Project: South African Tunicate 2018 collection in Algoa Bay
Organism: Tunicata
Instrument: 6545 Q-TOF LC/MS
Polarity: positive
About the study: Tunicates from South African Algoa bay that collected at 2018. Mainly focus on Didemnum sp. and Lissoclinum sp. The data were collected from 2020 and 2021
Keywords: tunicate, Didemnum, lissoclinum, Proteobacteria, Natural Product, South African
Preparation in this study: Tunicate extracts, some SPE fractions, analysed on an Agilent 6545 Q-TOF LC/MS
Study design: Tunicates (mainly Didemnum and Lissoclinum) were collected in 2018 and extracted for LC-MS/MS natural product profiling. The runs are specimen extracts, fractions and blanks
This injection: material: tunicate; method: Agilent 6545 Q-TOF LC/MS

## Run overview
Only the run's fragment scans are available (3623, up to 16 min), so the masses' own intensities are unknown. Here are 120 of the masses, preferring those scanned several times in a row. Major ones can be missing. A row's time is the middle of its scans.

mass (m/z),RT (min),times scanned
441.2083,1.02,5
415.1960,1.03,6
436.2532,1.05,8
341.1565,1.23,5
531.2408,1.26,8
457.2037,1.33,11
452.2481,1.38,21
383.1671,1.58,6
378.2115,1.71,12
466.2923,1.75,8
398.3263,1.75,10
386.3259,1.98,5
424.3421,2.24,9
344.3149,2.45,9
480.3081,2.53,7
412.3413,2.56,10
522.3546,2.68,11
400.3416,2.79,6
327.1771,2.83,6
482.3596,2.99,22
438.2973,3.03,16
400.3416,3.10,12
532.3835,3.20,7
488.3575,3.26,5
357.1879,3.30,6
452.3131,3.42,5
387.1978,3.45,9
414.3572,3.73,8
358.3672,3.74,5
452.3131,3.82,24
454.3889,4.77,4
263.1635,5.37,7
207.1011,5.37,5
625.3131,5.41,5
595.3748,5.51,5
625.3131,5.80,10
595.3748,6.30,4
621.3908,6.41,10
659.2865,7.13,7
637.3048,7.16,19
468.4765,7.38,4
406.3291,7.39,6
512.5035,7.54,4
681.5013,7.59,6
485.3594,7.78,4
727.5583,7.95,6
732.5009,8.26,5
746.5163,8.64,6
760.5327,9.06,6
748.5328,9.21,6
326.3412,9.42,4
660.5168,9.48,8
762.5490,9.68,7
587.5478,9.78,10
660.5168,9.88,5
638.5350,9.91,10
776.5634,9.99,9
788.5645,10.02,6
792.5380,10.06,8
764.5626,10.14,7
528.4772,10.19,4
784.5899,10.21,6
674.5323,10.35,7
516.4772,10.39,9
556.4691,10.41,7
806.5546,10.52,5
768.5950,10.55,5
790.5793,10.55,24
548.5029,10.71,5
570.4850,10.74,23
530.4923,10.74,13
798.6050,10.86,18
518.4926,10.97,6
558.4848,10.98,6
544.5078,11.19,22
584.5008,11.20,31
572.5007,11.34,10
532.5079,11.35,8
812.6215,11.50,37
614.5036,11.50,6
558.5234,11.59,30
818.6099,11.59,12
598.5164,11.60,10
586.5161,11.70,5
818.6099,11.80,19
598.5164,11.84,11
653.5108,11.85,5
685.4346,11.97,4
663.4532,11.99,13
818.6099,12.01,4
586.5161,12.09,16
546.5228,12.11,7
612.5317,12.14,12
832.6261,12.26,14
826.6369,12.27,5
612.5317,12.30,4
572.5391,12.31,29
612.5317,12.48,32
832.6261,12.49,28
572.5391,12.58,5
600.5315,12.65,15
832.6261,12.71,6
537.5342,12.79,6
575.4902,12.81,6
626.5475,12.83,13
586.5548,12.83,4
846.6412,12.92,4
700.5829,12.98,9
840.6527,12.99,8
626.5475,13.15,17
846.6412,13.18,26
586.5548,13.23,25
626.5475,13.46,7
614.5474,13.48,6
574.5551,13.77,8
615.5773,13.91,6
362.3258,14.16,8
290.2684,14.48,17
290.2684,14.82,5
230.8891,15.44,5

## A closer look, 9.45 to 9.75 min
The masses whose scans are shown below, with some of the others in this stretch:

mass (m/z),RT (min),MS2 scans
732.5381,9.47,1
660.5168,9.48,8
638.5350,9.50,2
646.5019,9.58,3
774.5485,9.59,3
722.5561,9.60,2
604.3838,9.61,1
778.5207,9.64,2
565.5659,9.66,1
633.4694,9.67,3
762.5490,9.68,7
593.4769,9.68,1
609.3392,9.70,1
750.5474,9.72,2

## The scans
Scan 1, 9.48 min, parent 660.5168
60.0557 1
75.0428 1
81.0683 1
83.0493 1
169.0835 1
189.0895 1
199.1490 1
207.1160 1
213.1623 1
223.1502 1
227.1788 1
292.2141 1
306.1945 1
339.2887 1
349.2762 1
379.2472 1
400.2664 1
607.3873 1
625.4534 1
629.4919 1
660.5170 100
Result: Likely formula C38H71NO6 ([M+Na]+, ion C38H71NNaO6+). This ion alone may not settle the call.

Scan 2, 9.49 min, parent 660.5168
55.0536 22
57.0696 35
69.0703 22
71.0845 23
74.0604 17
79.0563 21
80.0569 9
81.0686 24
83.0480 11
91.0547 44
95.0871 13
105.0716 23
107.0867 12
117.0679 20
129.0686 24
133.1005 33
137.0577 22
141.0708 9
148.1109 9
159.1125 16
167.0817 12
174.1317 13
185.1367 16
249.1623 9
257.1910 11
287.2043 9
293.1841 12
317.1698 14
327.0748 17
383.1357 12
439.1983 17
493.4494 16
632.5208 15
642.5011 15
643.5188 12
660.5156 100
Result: Mass differences fit CO to 632.5208. Small ions: 133.1005 C10H13+, 91.0547 C7H7+, 69.0703 C5H9+, 57.0696 C4H9+, 55.0536 C4H7+. Possible markers: 91.0547 (benzyl or tropylium).

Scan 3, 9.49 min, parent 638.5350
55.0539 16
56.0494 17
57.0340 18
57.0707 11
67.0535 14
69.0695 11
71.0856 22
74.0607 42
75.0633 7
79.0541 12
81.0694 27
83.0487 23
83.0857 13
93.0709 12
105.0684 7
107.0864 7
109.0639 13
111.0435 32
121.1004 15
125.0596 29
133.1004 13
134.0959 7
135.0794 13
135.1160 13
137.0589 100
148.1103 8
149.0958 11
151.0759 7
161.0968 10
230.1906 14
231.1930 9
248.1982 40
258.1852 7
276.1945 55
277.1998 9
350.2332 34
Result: Comes out with scan 1, and the two masses fit one molecule, C38H71NO6, as [M+Na]+ there and [M+H]+ here. The ion is then C38H72NO6+.

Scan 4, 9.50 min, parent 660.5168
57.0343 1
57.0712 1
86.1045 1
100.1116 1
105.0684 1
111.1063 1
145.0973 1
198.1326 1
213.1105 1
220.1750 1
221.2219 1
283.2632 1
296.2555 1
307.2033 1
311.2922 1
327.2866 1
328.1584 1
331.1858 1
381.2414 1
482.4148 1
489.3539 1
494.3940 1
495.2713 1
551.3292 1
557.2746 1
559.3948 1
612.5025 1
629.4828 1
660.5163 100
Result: Composition C38H71NNaO6+; not identified further. This ion alone may not settle the call.

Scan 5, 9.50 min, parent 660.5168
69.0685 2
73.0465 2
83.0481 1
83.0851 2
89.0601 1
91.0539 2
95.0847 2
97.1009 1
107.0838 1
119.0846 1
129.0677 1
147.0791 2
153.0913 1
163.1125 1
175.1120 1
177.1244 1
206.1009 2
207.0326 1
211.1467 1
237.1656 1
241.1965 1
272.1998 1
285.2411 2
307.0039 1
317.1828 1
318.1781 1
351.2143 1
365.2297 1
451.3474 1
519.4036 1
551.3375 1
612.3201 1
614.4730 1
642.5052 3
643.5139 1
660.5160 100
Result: Mass differences fit H2O to 642.5052, C2H6O to 614.4730. Assigned ions: 642.5052 C38H69NNaO5+, 351.2143 C18H32NaO5+, 285.2411 C17H33O3+, 95.0847 C7H11+, 91.0539 C7H7+, 83.0851 C6H11+. Best ion formula, uncertain: C38H71NNaO6+.
Ranked candidates for C38H71NO6 [M+Na]+:
  CCCCCCCCCCCCCCCCCC(=O)OCC1(CC)COC2(CC(C)(CC)N(OC(C)=O)C(C)(CC)C2C)OC1, p=13%
  none of these, p=87%

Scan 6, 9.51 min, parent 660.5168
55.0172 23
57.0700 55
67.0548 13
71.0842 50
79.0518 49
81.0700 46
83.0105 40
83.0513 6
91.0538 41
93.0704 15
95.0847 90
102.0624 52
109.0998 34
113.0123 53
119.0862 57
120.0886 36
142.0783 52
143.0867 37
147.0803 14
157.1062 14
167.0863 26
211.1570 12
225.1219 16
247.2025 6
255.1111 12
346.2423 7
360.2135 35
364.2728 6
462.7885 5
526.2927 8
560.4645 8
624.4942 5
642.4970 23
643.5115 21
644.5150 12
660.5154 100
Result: Small ions: 119.0862 C9H11+, 95.0847 C7H11+, 91.0538 C7H7+, 81.0700 C6H9+, 57.0700 C4H9+. Possible markers: 91.0538 (benzyl or tropylium).

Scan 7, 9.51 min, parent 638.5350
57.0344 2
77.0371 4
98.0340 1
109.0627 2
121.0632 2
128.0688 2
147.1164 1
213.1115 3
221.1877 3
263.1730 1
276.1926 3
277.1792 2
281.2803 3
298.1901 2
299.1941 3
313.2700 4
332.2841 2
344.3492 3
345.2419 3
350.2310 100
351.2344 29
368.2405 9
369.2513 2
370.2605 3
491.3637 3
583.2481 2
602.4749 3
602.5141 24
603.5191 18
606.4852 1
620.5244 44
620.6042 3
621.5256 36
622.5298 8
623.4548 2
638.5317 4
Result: Appears at about the same time as scan 1, and together they fit one molecule, C38H71NO6, as [M+Na]+ there and [M+H]+ here. That would make the ion C38H72NO6+.

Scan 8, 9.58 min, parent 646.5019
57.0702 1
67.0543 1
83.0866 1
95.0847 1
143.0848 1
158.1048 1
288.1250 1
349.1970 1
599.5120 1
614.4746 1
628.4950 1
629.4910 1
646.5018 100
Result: Mass differences fit CH4O to 614.4746. Best ion formula, uncertain: C37H69NNaO6+. This ion alone may not settle the call.

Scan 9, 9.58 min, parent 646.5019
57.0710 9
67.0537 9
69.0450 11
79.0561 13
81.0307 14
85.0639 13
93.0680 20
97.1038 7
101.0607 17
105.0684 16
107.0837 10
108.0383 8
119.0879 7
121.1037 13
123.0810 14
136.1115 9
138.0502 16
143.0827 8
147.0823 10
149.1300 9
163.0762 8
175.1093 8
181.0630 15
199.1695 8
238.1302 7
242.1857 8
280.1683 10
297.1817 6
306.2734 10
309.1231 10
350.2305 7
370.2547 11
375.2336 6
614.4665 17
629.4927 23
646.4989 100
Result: Best ion formula, uncertain: C37H69NNaO6+. This ion alone may not settle the call.

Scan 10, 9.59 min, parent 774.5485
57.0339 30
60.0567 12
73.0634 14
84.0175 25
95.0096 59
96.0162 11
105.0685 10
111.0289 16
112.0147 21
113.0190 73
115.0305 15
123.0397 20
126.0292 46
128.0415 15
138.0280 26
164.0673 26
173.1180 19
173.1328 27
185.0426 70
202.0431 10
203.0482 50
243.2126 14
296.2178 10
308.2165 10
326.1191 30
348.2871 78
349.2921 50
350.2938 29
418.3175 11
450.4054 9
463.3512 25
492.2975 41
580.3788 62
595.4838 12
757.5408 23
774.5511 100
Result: Small ions: 173.1328 C13H17+, 173.1180 C9H17O3+, 57.0339 C3H5O+.

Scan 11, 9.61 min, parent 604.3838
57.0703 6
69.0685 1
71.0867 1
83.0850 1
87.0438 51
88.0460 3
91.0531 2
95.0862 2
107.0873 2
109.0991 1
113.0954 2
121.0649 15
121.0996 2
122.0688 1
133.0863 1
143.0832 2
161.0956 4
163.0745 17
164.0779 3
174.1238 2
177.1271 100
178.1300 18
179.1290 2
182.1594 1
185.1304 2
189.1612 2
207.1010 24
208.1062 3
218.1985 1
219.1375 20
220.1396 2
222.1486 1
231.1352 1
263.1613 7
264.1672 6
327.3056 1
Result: Fragment formulas: 219.1375 C14H19O2+, 207.1010 C12H15O3+, 177.1271 C12H17O+, 87.0438 C4H7O2+. [M+NH4]+ of C34H50O8, probably Cc1cc(CCC(=O)OCCOCCOCCOC(=O)CCc2cc(C)c(O)c(C(C)(C)C)c2)cc(C(C)(C)C)c1O. Class: Benzene and substituted derivatives.
Ranked candidates for C34H50O8 [M+NH4]+:
  Cc1cc(CCC(=O)OCCOCCOCCOC(=O)CCc2cc(C)c(O)c(C(C)(C)C)c2)cc(C(C)(C)C)c1O, p=83%
  none of these, p=17%

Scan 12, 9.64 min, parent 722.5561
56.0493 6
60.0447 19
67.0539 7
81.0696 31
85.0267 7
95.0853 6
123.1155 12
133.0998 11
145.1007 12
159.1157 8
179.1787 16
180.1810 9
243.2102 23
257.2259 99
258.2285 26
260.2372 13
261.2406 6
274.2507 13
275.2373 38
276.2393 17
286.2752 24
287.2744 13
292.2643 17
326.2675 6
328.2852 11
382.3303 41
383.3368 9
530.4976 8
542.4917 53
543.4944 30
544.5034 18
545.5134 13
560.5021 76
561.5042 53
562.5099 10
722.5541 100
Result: Mass differences fit C6H10O5 to 560.5021, C6H12O6 to 542.4917. Assigned ions: 560.5021 C36H66NO3+, 542.4917 C36H64NO2+, 257.2259 C19H29+. A weak lead: HexCer 36:3;O3, C42H77NO9, [M+H-H2O]+.

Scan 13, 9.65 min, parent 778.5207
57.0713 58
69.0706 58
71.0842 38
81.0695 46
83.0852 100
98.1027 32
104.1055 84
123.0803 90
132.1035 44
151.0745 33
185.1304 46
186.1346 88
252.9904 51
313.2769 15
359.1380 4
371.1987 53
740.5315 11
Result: Small ions: 83.0852 C6H11+, 81.0695 C6H9+, 69.0706 C5H9+.

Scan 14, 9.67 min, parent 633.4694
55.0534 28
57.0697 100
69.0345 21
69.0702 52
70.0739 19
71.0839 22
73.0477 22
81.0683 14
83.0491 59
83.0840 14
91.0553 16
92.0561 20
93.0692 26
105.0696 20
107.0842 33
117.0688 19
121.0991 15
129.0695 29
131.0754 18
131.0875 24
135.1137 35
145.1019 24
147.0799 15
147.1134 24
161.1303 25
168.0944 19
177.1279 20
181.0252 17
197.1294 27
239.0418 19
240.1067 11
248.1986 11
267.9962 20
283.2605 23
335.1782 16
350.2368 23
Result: Small ions: 129.0695 C10H9+, 83.0491 C5H7O+, 69.0702 C5H9+, 57.0697 C4H9+, 55.0534 C4H7+. Formula candidates: C36H66NaO7+ 0.14.

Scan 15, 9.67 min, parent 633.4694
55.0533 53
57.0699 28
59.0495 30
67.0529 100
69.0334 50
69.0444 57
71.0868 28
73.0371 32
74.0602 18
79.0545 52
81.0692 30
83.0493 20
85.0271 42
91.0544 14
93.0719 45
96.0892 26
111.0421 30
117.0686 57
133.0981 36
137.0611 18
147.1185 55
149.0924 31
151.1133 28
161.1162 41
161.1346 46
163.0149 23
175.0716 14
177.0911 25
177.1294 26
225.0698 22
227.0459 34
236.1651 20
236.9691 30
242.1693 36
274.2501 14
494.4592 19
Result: Small ions: 81.0692 C6H9+, 79.0545 C6H7+, 69.0444 C3H5N2+, 59.0495 C3H7O+, 57.0699 C4H9+.

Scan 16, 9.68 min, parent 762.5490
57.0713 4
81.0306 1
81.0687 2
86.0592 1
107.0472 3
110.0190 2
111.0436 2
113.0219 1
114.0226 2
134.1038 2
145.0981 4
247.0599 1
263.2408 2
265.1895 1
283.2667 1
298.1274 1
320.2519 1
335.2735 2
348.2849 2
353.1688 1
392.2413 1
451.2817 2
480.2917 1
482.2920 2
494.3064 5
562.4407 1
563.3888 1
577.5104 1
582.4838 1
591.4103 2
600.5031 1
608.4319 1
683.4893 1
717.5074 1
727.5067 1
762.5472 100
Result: Mass differences fit C6H12O6 to 582.4838. Small ions: 86.0592 C4H8NO+.

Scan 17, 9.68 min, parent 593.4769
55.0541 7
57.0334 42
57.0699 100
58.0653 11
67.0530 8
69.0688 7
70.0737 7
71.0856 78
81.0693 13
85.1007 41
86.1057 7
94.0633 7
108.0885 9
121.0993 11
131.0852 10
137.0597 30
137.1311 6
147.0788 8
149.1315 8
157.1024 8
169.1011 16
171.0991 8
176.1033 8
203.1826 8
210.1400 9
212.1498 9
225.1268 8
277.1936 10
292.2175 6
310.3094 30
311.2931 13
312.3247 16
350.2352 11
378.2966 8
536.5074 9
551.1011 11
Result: Small ions: 169.1011 C13H13+, 85.1007 C6H13+, 71.0856 C5H11+, 57.0699 C4H9+, 57.0334 C3H5O+.

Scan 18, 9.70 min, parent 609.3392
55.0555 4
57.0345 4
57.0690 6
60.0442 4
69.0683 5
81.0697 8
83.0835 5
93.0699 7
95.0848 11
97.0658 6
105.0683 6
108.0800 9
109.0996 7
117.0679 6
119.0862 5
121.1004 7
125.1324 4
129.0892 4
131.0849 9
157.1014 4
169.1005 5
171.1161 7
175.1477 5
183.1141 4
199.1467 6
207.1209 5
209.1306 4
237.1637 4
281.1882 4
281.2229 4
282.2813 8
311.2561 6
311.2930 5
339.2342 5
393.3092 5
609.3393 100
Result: Fragment formulas: 131.0849 C10H11+, 95.0848 C7H11+, 81.0697 C6H9+. Best ion formula, uncertain: C34H50NaO8+.

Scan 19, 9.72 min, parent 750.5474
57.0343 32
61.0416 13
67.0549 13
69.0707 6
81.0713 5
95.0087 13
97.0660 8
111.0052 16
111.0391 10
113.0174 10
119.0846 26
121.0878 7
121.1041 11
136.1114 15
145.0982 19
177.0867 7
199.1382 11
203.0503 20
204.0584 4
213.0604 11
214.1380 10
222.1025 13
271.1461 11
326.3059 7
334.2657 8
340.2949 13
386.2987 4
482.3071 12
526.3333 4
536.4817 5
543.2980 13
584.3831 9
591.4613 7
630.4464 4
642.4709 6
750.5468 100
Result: Best ion formula, uncertain: C43H77NO7P+. This scan alone may not settle the call.

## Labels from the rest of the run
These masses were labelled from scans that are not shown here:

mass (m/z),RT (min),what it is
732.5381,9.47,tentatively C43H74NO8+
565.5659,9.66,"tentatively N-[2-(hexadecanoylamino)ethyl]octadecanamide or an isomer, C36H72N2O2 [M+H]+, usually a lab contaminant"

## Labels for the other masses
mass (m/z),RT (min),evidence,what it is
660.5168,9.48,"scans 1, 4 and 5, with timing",probably [M+Na]+ of the molecule that gives 638.5350 (C38H71NO6)
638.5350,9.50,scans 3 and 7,probably C38H71NO6 [M+H]+
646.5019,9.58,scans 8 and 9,tentatively C37H69NNaO6+
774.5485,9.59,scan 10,no label
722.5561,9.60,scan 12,"tentatively HexCer 36:3;O3, C42H77NO9 [M+H-H2O]+"
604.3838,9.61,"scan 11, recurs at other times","likely Cc1cc(CCC(=O)OCCOCCOCCOC(=O)CCc2cc(C)c(O)c(C(C)(C)C)c2)cc(C(C)(C)C)c1O, C34H50O8 [M+NH4]+, usually a lab contaminant (perhaps background, or a peak's tail)"
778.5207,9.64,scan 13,no label
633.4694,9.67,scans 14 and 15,no label
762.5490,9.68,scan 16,no label
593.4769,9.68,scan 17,no label
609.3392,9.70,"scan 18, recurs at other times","tentatively C34H50NaO8+ (perhaps background, or a peak's tail)"
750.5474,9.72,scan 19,tentatively C43H77NO7P+

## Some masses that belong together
- At 9.50 min, 2 masses probably come from one molecule, C38H71NO6: 638.5350 [M+H]+ and 660.5168 [M+Na]+.